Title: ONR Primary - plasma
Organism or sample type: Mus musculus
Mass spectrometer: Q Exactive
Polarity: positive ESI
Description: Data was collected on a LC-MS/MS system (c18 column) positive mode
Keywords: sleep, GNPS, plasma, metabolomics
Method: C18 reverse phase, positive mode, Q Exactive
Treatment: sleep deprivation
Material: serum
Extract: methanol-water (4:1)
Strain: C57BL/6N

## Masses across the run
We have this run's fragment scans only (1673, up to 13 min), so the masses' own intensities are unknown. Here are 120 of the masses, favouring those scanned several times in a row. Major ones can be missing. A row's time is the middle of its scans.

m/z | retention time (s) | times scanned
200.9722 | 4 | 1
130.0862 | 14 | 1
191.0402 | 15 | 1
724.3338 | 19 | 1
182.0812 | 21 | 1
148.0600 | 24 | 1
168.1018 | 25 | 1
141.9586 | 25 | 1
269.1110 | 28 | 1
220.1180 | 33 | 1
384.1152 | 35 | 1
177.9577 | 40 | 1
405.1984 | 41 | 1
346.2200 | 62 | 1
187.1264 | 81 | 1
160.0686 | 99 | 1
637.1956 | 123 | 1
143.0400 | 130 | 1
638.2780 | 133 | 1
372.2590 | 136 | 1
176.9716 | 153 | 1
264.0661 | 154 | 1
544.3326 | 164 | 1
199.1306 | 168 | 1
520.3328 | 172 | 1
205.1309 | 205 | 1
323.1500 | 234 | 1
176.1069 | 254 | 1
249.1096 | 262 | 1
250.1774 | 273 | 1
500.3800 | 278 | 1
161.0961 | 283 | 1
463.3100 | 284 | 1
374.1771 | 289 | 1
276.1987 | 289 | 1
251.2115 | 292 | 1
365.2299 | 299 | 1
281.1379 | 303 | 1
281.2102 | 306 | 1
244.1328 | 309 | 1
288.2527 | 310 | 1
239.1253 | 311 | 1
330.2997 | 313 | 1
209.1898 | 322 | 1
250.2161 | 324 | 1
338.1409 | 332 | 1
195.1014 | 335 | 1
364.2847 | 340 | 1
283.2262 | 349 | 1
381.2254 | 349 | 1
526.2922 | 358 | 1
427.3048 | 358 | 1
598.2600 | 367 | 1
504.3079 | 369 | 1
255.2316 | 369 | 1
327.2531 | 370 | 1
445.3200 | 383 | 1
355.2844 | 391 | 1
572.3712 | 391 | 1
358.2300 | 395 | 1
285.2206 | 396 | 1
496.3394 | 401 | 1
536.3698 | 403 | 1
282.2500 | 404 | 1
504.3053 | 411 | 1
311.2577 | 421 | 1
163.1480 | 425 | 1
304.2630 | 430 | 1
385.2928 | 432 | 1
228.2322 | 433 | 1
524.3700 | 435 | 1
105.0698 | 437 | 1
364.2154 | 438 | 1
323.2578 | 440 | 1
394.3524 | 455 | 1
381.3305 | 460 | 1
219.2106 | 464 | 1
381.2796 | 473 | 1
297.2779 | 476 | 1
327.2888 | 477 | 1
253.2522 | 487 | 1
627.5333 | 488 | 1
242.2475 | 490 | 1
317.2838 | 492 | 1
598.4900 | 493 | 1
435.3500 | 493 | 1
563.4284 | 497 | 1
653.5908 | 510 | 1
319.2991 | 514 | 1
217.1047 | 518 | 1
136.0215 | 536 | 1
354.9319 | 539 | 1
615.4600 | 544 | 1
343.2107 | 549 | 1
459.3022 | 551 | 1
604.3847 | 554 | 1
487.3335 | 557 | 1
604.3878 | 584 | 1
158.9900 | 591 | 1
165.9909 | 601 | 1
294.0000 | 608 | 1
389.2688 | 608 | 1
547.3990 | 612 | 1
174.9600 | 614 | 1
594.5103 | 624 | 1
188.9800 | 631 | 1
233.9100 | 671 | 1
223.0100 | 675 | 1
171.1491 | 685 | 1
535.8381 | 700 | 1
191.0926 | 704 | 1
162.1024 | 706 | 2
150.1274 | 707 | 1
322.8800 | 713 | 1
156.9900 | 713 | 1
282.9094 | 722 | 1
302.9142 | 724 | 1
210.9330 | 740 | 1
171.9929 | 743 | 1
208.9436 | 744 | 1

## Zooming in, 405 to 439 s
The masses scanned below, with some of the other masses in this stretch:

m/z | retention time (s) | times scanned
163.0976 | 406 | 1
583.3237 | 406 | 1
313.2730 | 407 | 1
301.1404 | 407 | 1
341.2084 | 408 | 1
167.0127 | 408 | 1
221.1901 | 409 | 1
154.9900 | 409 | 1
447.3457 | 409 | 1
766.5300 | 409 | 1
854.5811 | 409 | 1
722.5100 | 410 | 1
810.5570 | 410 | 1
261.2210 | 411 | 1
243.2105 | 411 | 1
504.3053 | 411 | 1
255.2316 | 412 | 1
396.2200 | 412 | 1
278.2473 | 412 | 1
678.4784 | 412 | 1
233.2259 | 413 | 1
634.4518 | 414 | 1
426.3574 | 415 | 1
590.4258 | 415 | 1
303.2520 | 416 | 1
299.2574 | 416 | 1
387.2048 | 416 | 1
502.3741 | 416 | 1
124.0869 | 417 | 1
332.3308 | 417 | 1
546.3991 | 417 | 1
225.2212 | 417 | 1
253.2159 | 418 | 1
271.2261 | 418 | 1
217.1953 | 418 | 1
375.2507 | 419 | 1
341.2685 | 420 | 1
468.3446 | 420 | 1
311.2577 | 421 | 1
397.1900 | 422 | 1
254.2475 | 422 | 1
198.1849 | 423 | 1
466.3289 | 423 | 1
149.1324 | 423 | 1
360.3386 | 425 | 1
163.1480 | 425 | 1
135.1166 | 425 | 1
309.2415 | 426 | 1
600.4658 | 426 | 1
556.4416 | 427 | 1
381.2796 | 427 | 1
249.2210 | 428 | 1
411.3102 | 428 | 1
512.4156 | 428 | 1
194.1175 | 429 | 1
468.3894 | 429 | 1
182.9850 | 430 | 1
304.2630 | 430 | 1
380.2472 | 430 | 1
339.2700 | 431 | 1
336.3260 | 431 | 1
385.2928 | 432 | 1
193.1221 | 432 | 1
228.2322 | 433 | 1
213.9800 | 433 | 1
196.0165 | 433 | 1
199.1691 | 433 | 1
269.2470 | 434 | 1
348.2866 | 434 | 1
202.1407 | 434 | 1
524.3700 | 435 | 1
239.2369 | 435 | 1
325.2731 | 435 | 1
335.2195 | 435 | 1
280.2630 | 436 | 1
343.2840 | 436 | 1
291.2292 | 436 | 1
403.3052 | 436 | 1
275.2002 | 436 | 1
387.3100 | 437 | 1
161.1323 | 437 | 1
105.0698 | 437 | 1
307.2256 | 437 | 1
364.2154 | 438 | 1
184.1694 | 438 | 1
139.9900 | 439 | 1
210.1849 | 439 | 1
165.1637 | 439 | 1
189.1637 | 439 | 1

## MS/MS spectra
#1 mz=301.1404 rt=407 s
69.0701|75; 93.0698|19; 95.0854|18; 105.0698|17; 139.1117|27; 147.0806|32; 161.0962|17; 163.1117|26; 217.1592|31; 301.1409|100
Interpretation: Best ion formula, uncertain: C16H22NaO4+. A better scan would help confirm this.
Peaks:
- 69.0701 = C5H9+
- 93.0698 = C7H9+
- 95.0854 = C7H11+
- 105.0698 = C8H9+
- 139.1117 = C9H15O+
- 147.0806 = C10H11O+
- 161.0962 = C11H13O+
- 163.1117 = C11H15O+
- 217.1592 = C15H21O+
- 301.1409 = precursor

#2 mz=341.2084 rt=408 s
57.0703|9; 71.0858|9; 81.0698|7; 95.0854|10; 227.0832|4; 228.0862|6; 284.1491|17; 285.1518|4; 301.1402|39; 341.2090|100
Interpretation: Best ion formula, uncertain: C20H30NaO3+. The call may need more than this one scan.

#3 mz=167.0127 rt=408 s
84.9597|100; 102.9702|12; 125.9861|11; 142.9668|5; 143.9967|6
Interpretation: Reads as inorganic or metal-containing ion.

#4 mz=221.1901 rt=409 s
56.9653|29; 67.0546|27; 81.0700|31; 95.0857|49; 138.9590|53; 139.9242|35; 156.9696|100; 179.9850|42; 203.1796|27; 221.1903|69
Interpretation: Ion C15H25O+, likely [M+H]+ of C15H24O; structure open. Much of the strong signal is not assigned to this ion.

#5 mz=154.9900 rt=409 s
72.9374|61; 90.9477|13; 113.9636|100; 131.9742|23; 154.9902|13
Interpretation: Reads as inorganic or metal-containing ion.

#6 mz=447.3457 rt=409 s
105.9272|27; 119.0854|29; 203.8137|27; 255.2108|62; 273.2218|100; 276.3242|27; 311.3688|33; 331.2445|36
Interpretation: Best ion formula, uncertain: C28H47O4+.
Peaks:
- 119.0854 = C9H11+
- 255.2108 = C19H27+
- 273.2218 = C19H29O+
Chance of each structure for C28H46O4 [M+H]+:
- CCCCCCOC(=O)OC1CCC2C3CCC4=CC(OCC)CCC4(C)C3CCC12C (0.06)
- CC(=O)OC1CCC2(C)C(CCC3C2CCC2(C)C3CC3OC(CCC(C)O)C(C)C32)C1 (0.05)
- COCC1C2C(CC3C4CCC5(O)CCCCC5(C)C4CCC32C)OC12CCC(C)CO2 (0.03)
- other (0.86)

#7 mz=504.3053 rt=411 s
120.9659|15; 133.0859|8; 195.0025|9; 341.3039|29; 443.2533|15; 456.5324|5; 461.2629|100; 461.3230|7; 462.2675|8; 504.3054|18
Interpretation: [M+Na]+ of LPE 18:0, C23H48NO7P.
Peaks:
- 133.0859 = C6H13O3+
- 195.0025 = C3H9NaO6P+
- 341.3039 = C21H41O3+
- 443.2533 = C21H41NaO6P+
- 461.2629 = C21H43NaO7P+
- 504.3054 = precursor

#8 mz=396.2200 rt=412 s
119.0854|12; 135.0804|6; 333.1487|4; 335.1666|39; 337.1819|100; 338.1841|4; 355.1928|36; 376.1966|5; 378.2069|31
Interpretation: The ion is best explained as C21H34NO4S+.
Peaks:
- 119.0854 = C9H11+
- 135.0804 = C9H11O+
- 335.1666 = C19H27O3S+
- 337.1819 = C19H29O3S+
- 355.1928 = C19H31O4S+

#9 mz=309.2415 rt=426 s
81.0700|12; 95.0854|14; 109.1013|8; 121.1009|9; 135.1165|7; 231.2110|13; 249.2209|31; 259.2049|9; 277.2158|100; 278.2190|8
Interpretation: Ion formula C19H33O3+; adduct and structure open. Class: Fatty Acyls.
Peaks:
- 81.0700 = C6H9+
- 95.0854 = C7H11+
- 109.1013 = C8H13+
- 121.1009 = C9H13+
- 135.1165 = C10H15+
- 231.2110 = C17H27+
- 249.2209 = C17H29O+
- 259.2049 = C18H27O+
- 277.2158 = C18H29O2+

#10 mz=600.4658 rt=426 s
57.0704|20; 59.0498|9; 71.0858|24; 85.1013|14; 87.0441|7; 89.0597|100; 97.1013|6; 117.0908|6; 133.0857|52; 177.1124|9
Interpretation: Putatively Polidocanol (C30H62O10, [M+NH4]+): C(COCCOCCOCCOCCOCCCCCCCCCCCC)OCCOCCOCCOCCO Chain isomers are possible. Belongs to Organooxygen compounds.
Peaks:
- 57.0704 = C4H9+
- 71.0858 = C5H11+
- 85.1013 = C6H13+
- 89.0597 = C4H9O2+
- 117.0908 = C6H13O2+
- 133.0857 = C6H13O3+
- 177.1124 = C8H17O4+

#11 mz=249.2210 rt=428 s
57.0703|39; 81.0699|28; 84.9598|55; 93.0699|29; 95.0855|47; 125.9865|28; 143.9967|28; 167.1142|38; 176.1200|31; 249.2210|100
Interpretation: Ion formula C17H29O+; adduct and structure open.
Peaks:
- 57.0703 = C4H9+
- 81.0699 = C6H9+
- 93.0699 = C7H9+
- 95.0855 = C7H11+
- 249.2210 = precursor

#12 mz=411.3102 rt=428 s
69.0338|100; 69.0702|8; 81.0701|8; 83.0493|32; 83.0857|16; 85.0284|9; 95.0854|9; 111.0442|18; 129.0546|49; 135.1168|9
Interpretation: Tentatively Sorbitan monooleate, CCCCCCCCC=CCCCCCCCC(=O)OCC(O)C1OCC(O)C1O or a related isomer (C24H44O6, [M+H-H2O]+).
Peaks:
- 69.0338 = C4H5O+
- 69.0702 = C5H9+
- 81.0701 = C6H9+
- 83.0493 = C5H7O+
- 83.0857 = C6H11+
- 85.0284 = C4H5O2+
- 95.0854 = C7H11+
- 111.0442 = C6H7O2+
- 129.0546 = C6H9O3+
- 135.1168 = C10H15+
Chance of each structure:
- Sorbitan monooleate, CCCCCCCCC=CCCCCCCCC(=O)OCC(O)C1OCC(O)C1O as [M+H-H2O]+ (0.42)
- CCCCCCCCC=CCCCCCCCC(=O)OC1COC2C(O)COC12 as [M+H]+ (0.22)
- CCCCCCCCC=CCCCCCCCC(=O)OC(CO)C1OCC(O)C1O as [M+H-H2O]+ (0.05)
- other (0.31)

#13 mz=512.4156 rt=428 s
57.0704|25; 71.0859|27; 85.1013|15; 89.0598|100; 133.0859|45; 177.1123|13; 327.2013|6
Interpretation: Tentatively Dodecylheptaglycol, CCCCCCCCCCCCOCCOCCOCCOCCOCCOCCOCCO or a related isomer (C26H54O8, [M+NH4]+). Class: Organooxygen compounds.
Peaks:
- 57.0704 = C4H9+
- 71.0859 = C5H11+
- 85.1013 = C6H13+
- 89.0598 = C4H9O2+
- 133.0859 = C6H13O3+
- 177.1123 = C8H17O4+
- 327.2013 = C14H31O8+

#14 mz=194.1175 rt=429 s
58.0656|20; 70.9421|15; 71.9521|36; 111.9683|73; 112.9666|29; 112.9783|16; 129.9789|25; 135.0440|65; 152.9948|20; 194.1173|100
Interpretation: Ion C11H16NO2+, likely [M]+ of C11H16NO2; structure open. Much of the strong signal is not assigned to this ion.

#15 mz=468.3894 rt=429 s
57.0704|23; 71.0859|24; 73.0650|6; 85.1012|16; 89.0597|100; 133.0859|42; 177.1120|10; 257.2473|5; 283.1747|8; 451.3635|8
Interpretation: Tentatively Hexaethylene glycol monododecyl ether, CCCCCCCCCCCCOCCOCCOCCOCCOCCOCCO or a related isomer (C24H50O7, [M+NH4]+). Class: Organooxygen compounds.
Peaks:
- 57.0704 = C4H9+
- 71.0859 = C5H11+
- 73.0650 = C4H9O+
- 85.1012 = C6H13+
- 257.2473 = C16H33O2+
- 283.1747 = C12H27O7+
- 451.3635 = C24H51O7+

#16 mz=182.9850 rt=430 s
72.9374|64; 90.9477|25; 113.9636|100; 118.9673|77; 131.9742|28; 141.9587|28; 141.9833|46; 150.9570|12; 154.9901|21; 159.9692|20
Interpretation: Reads as inorganic or metal-containing ion.

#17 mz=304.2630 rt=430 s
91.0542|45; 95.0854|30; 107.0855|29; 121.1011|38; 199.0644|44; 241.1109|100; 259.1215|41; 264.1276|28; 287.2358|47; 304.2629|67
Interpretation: Best ion formula, uncertain: C20H34NO+. A better scan would help confirm this.
Peaks:
- 91.0542 = C7H7+
- 95.0854 = C7H11+
- 107.0855 = C8H11+
- 121.1011 = C9H13+
- 287.2358 = C20H31O+
- 304.2629 = precursor

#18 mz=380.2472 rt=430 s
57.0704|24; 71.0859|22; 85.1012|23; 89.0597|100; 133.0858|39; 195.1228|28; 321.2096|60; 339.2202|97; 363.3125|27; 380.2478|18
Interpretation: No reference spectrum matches. Formula candidates: C18H38NO5S+ 0.18. Fragments with one fitting formula: 133.0858 C6H13O3+, 89.0597 C4H9O2+, 85.1012 C6H13+, 71.0859 C5H11+, 57.0704 C4H9+.

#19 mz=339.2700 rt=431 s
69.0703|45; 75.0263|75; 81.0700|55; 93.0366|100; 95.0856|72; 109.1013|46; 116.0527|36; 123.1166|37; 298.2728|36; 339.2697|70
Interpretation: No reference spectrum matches. No formula scored well. Fragments with one fitting formula: 123.1166 C9H15+, 109.1013 C8H13+, 95.0856 C7H11+, 81.0700 C6H9+, 69.0703 C5H9+.

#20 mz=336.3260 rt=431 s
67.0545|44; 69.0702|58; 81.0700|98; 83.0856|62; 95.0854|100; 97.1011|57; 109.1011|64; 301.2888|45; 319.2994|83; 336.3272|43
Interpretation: Ion C22H42NO+, likely [M+H]+ of C22H41NO; structure open.
Peaks:
- 67.0545 = C5H7+
- 69.0702 = C5H9+
- 81.0700 = C6H9+
- 83.0856 = C6H11+
- 95.0854 = C7H11+
- 97.1011 = C7H13+
- 109.1011 = C8H13+
- 301.2888 = C22H37+
- 319.2994 = C22H39O+
- 336.3272 = precursor

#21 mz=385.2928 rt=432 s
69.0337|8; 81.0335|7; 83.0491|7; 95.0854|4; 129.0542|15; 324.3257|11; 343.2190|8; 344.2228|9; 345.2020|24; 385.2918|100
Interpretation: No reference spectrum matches. No formula scored well. Fragments with one fitting formula: 95.0854 C7H11+, 83.0491 C5H7O+, 81.0335 C5H5O+, 69.0337 C4H5O+.

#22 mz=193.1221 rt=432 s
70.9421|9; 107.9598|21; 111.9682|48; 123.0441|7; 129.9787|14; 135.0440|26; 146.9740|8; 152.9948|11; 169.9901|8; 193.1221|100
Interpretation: Best ion formula, uncertain: C12H17O2+. The call may need more than this one scan.

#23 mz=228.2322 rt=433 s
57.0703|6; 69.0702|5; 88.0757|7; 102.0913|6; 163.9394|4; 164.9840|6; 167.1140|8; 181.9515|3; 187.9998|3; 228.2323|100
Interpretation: Ion formula C14H30NO+; adduct and structure open.

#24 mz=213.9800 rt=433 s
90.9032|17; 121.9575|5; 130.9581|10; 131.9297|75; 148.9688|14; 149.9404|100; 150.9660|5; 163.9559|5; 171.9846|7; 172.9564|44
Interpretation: Reads as inorganic or metal-containing ion.

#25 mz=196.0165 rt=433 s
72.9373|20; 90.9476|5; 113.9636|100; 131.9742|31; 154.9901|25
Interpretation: Reads as inorganic or metal-containing ion.

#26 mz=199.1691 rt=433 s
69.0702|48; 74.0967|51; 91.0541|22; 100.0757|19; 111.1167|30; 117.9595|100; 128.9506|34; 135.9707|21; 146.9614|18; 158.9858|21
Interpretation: Ion C12H23O2+, likely [M+H]+ of C12H22O2; structure open. Much of the strong signal is not assigned to this ion.

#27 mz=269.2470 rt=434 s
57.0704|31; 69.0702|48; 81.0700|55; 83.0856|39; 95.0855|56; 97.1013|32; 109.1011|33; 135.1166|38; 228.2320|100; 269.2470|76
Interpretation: Ion formula C17H33O2+; adduct and structure open.
Peaks:
- 57.0704 = C4H9+
- 69.0702 = C5H9+
- 81.0700 = C6H9+
- 83.0856 = C6H11+
- 95.0855 = C7H11+
- 97.1013 = C7H13+
- 109.1011 = C8H13+
- 135.1166 = C10H15+
- 269.2470 = precursor

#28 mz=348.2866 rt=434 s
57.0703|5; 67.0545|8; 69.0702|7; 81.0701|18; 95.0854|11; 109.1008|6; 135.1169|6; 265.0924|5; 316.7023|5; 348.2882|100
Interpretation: Best ion formula, uncertain: C22H38NO2+.
Peaks:
- 57.0703 = C4H9+
- 67.0545 = C5H7+
- 69.0702 = C5H9+
- 81.0701 = C6H9+
- 95.0854 = C7H11+
- 109.1008 = C8H13+
- 135.1169 = C10H15+
- 348.2882 = precursor

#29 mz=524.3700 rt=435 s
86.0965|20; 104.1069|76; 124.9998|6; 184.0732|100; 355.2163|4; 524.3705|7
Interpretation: Fragments are those of a lysophosphatidylcholine. Mass fits LPC 18:0, C26H54NO7P, as [M+H]+. The spectrum gives chain length, not branching or attachment site.
Peaks:
- 86.0965 = C5H12N+
- 104.1069 = C5H14NO+
- 124.9998 = C2H6O4P+
- 184.0732 = C5H15NO4P+
- 524.3705 = precursor

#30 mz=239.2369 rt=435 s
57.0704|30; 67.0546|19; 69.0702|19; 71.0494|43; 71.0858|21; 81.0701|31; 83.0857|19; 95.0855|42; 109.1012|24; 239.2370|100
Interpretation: Ion formula C16H31O+; adduct and structure open. Class: Fatty Acyls.
Peaks:
- 57.0704 = C4H9+
- 67.0546 = C5H7+
- 69.0702 = C5H9+
- 71.0494 = C4H7O+
- 71.0858 = C5H11+
- 81.0701 = C6H9+
- 83.0857 = C6H11+
- 95.0855 = C7H11+
- 109.1012 = C8H13+
- 239.2370 = precursor

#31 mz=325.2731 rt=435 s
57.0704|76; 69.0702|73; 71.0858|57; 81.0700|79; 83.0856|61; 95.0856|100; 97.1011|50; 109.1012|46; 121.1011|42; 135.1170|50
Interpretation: Ion formula C20H37O3+; adduct and structure open. Class: Glycerolipids.
Peaks:
- 57.0704 = C4H9+
- 69.0702 = C5H9+
- 71.0858 = C5H11+
- 81.0700 = C6H9+
- 83.0856 = C6H11+
- 95.0856 = C7H11+
- 97.1011 = C7H13+
- 109.1012 = C8H13+
- 121.1011 = C9H13+
- 135.1170 = C10H15+

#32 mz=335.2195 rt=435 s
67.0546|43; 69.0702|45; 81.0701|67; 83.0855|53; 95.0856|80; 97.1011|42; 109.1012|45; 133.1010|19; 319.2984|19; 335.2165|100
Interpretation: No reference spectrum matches. No formula scored well. Fragments with one fitting formula: 133.1010 C10H13+, 109.1012 C8H13+, 97.1011 C7H13+, 95.0856 C7H11+, 83.0855 C6H11+, 81.0701 C6H9+, 69.0702 C5H9+, 67.0546 C5H7+.

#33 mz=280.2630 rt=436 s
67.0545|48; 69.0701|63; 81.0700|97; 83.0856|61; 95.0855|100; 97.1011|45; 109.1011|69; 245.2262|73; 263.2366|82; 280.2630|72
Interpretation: Ion formula C18H34NO+; adduct and structure open. Class: Fatty Acyls.
Peaks:
- 67.0545 = C5H7+
- 69.0701 = C5H9+
- 81.0700 = C6H9+
- 83.0856 = C6H11+
- 95.0855 = C7H11+
- 97.1011 = C7H13+
- 109.1011 = C8H13+
- 245.2262 = C18H29+
- 263.2366 = C18H31O+
- 280.2630 = precursor

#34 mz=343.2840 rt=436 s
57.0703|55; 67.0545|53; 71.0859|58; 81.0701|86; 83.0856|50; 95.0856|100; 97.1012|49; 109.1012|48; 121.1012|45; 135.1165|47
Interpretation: Tentatively Eicosanedioic acid, O=C(O)CCCCCCCCCCCCCCCCCCC(=O)O or a related isomer (C20H38O4, [M+H]+).
Peaks:
- 57.0703 = C4H9+
- 67.0545 = C5H7+
- 71.0859 = C5H11+
- 81.0701 = C6H9+
- 83.0856 = C6H11+
- 95.0856 = C7H11+
- 97.1012 = C7H13+
- 109.1012 = C8H13+
- 121.1012 = C9H13+
- 135.1165 = C10H15+
Chance of each structure for C20H38O4 [M+H]+:
- Eicosanedioic acid, O=C(O)CCCCCCCCCCCCCCCCCCC(=O)O (0.42)
- other (0.58)

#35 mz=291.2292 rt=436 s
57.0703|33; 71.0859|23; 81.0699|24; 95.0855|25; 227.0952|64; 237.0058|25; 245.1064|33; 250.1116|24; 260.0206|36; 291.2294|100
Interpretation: Ion formula C17H32NaO2+; adduct and structure open. This ion alone may not settle the call.

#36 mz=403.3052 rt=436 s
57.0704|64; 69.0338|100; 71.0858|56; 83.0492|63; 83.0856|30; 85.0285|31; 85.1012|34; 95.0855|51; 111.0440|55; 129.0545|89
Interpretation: Tentatively Span 40, CCCCCCCCCCCCCCCC(=O)OCC(O)C1OCC(O)C1O or a related isomer (C22H42O6, [M+H]+).
Peaks:
- 57.0704 = C4H9+
- 69.0338 = C4H5O+
- 71.0858 = C5H11+
- 83.0492 = C5H7O+
- 83.0856 = C6H11+
- 85.0285 = C4H5O2+
- 85.1012 = C6H13+
- 95.0855 = C7H11+
- 111.0440 = C6H7O2+
- 129.0545 = C6H9O3+

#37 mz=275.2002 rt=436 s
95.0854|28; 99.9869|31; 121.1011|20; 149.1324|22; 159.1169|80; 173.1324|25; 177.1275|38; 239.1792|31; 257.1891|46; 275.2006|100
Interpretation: Ion formula C18H27O2+; adduct and structure open.
Peaks:
- 95.0854 = C7H11+
- 121.1011 = C9H13+
- 149.1324 = C11H17+
- 159.1169 = C12H15+
- 173.1324 = C13H17+
- 177.1275 = C12H17O+
- 239.1792 = C18H23+
- 257.1891 = C18H25O+
- 275.2006 = precursor

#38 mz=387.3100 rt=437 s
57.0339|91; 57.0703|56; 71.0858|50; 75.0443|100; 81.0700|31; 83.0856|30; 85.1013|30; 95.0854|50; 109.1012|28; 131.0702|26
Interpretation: Ion C22H43O5+, likely [M+H]+ of C22H42O5; structure open.
Peaks:
- 57.0339 = C3H5O+
- 57.0703 = C4H9+
- 71.0858 = C5H11+
- 75.0443 = C3H7O2+
- 81.0700 = C6H9+
- 83.0856 = C6H11+
- 85.1013 = C6H13+
- 95.0854 = C7H11+
- 109.1012 = C8H13+
- 131.0702 = C6H11O3+

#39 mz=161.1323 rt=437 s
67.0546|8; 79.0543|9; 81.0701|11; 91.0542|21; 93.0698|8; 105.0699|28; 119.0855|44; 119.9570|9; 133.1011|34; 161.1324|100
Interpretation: Ion formula C12H17+; adduct and structure open. Possibly formed in the source.
Peaks:
- 67.0546 = C5H7+
- 79.0543 = C6H7+
- 81.0701 = C6H9+
- 91.0542 = C7H7+
- 93.0698 = C7H9+
- 105.0699 = C8H9+
- 119.0855 = C9H11+
- 133.1011 = C10H13+
- 161.1324 = precursor

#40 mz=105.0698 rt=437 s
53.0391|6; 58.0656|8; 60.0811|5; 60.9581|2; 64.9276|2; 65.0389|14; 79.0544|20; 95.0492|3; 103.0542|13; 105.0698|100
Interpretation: Ion formula C8H9+; adduct and structure open.
Peaks:
- 53.0391 = C4H5+
- 65.0389 = C5H5+
- 79.0544 = C6H7+
- 105.0698 = precursor

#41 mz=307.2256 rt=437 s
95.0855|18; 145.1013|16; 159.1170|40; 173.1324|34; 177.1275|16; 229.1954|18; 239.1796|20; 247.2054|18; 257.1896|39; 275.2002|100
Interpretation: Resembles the [M+H-2H2O]+ spectrum of FA 18:2;O3 (m/z 293.2111); the precursor differs by +CH2. Ion formula C19H31O3+. The formula is firmer than the structure.
Peaks:
- 95.0855 = C7H11+
- 145.1013 = C11H13+
- 159.1170 = C12H15+
- 173.1324 = C13H17+
- 177.1275 = C12H17O+
- 229.1954 = C17H25+
- 239.1796 = C18H23+
- 247.2054 = C17H27O+
- 257.1896 = C18H25O+
- 275.2002 = C18H27O2+

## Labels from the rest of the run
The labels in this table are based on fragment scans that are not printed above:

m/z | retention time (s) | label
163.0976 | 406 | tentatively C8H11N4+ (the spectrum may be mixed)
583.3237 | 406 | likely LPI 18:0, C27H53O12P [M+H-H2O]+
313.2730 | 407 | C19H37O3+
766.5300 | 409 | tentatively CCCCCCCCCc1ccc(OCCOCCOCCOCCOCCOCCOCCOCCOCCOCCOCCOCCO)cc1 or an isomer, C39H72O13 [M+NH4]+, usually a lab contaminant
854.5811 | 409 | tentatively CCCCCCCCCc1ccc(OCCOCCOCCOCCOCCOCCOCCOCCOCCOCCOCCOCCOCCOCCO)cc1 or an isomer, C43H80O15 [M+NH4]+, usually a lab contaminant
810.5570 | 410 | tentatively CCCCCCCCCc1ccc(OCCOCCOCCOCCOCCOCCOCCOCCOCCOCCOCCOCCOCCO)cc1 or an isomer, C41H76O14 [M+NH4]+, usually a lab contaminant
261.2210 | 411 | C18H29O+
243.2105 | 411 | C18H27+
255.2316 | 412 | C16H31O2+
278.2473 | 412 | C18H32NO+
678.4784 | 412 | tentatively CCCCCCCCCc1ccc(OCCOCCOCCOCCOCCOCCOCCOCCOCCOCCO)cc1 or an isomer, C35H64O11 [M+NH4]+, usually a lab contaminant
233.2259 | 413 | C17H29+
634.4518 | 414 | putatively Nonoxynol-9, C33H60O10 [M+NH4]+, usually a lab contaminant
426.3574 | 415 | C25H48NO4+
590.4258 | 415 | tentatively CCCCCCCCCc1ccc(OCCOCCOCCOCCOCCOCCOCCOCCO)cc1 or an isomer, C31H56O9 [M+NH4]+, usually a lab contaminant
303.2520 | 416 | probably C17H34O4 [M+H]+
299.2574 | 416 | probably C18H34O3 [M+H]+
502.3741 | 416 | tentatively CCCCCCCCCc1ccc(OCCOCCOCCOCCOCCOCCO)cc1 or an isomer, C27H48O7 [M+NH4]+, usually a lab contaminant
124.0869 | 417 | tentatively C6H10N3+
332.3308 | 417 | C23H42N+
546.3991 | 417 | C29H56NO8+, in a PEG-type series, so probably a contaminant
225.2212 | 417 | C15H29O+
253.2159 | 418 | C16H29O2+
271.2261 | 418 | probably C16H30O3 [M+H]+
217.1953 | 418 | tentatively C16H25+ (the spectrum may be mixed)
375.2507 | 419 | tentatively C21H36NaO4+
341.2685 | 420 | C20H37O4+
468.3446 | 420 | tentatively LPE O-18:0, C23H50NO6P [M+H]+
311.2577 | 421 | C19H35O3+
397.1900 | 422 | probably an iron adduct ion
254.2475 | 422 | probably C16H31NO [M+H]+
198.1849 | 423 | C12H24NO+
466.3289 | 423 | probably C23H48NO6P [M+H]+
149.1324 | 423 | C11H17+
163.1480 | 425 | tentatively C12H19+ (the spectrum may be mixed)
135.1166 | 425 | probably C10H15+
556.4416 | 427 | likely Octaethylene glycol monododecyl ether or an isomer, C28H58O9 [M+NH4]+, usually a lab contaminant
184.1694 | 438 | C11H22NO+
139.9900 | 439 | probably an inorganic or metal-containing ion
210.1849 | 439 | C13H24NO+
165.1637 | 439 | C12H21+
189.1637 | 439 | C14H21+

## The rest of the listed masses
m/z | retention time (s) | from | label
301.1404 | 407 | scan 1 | tentatively C16H22NaO4+
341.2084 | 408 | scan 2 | tentatively C20H30NaO3+
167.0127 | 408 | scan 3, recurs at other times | probably an inorganic or metal-containing ion (perhaps background, or a peak's tail)
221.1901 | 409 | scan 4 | probably C15H24O [M+H]+ (the spectrum may be mixed)
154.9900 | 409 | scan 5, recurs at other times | probably an inorganic or metal-containing ion (perhaps background, or a peak's tail)
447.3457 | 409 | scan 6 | tentatively C28H47O4+
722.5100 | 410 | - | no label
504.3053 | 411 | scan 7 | LPE 18:0, C23H48NO7P [M+Na]+
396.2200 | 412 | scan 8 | C21H34NO4S+
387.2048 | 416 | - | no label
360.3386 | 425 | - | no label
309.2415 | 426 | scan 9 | C19H33O3+
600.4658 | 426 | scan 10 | putatively Polidocanol or an isomer, C30H62O10 [M+NH4]+, usually a lab contaminant
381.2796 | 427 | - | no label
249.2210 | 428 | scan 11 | C17H29O+
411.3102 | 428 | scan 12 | tentatively Sorbitan monooleate or an isomer, C24H44O6 [M+H-H2O]+, usually a lab contaminant
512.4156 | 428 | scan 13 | tentatively Dodecylheptaglycol or an isomer, C26H54O8 [M+NH4]+, usually a lab contaminant
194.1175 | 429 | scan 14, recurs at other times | probably C11H16NO2 [M]+ (the spectrum may be mixed) (perhaps background, or a peak's tail)
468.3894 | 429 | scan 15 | tentatively Hexaethylene glycol monododecyl ether or an isomer, C24H50O7 [M+NH4]+, usually a lab contaminant
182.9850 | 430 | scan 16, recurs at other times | probably an inorganic or metal-containing ion (perhaps background, or a peak's tail)
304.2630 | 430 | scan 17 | tentatively C20H34NO+
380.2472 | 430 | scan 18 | no label
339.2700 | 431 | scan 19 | no label
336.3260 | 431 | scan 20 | probably C22H41NO [M+H]+
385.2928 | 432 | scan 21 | no label
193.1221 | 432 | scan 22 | tentatively C12H17O2+
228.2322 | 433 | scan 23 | probably C14H30NO+
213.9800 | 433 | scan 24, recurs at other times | probably an inorganic or metal-containing ion (perhaps background, or a peak's tail)
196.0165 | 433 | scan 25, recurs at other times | probably an inorganic or metal-containing ion (perhaps background, or a peak's tail)
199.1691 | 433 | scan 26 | probably C12H22O2 [M+H]+ (the spectrum may be mixed)
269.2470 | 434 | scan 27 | C17H33O2+
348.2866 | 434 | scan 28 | tentatively C22H38NO2+
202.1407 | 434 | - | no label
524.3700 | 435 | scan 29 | LPC 18:0, C26H54NO7P [M+H]+
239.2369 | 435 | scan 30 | C16H31O+
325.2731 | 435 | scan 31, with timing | probably [M+H-H2O]+ of the molecule that gives 343.2840 (tentatively Eicosanedioic acid or an isomer)
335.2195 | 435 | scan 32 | no label
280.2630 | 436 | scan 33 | C18H34NO+
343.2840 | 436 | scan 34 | tentatively Eicosanedioic acid or an isomer, C20H38O4 [M+H]+
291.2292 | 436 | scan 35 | probably C17H32NaO2+
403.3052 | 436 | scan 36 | tentatively Span 40 or an isomer, C22H42O6 [M+H]+, usually a lab contaminant
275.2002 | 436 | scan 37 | C18H27O2+
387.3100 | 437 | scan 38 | probably C22H42O5 [M+H]+
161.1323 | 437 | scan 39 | C12H17+
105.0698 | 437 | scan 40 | C8H9+
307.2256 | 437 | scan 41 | C19H31O3+
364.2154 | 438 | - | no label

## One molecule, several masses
- At 436 s, 2 masses probably come from one molecule, tentatively Eicosanedioic acid or an isomer (C20H38O4): 343.2840 [M+H]+ and 325.2731 [M+H-H2O]+.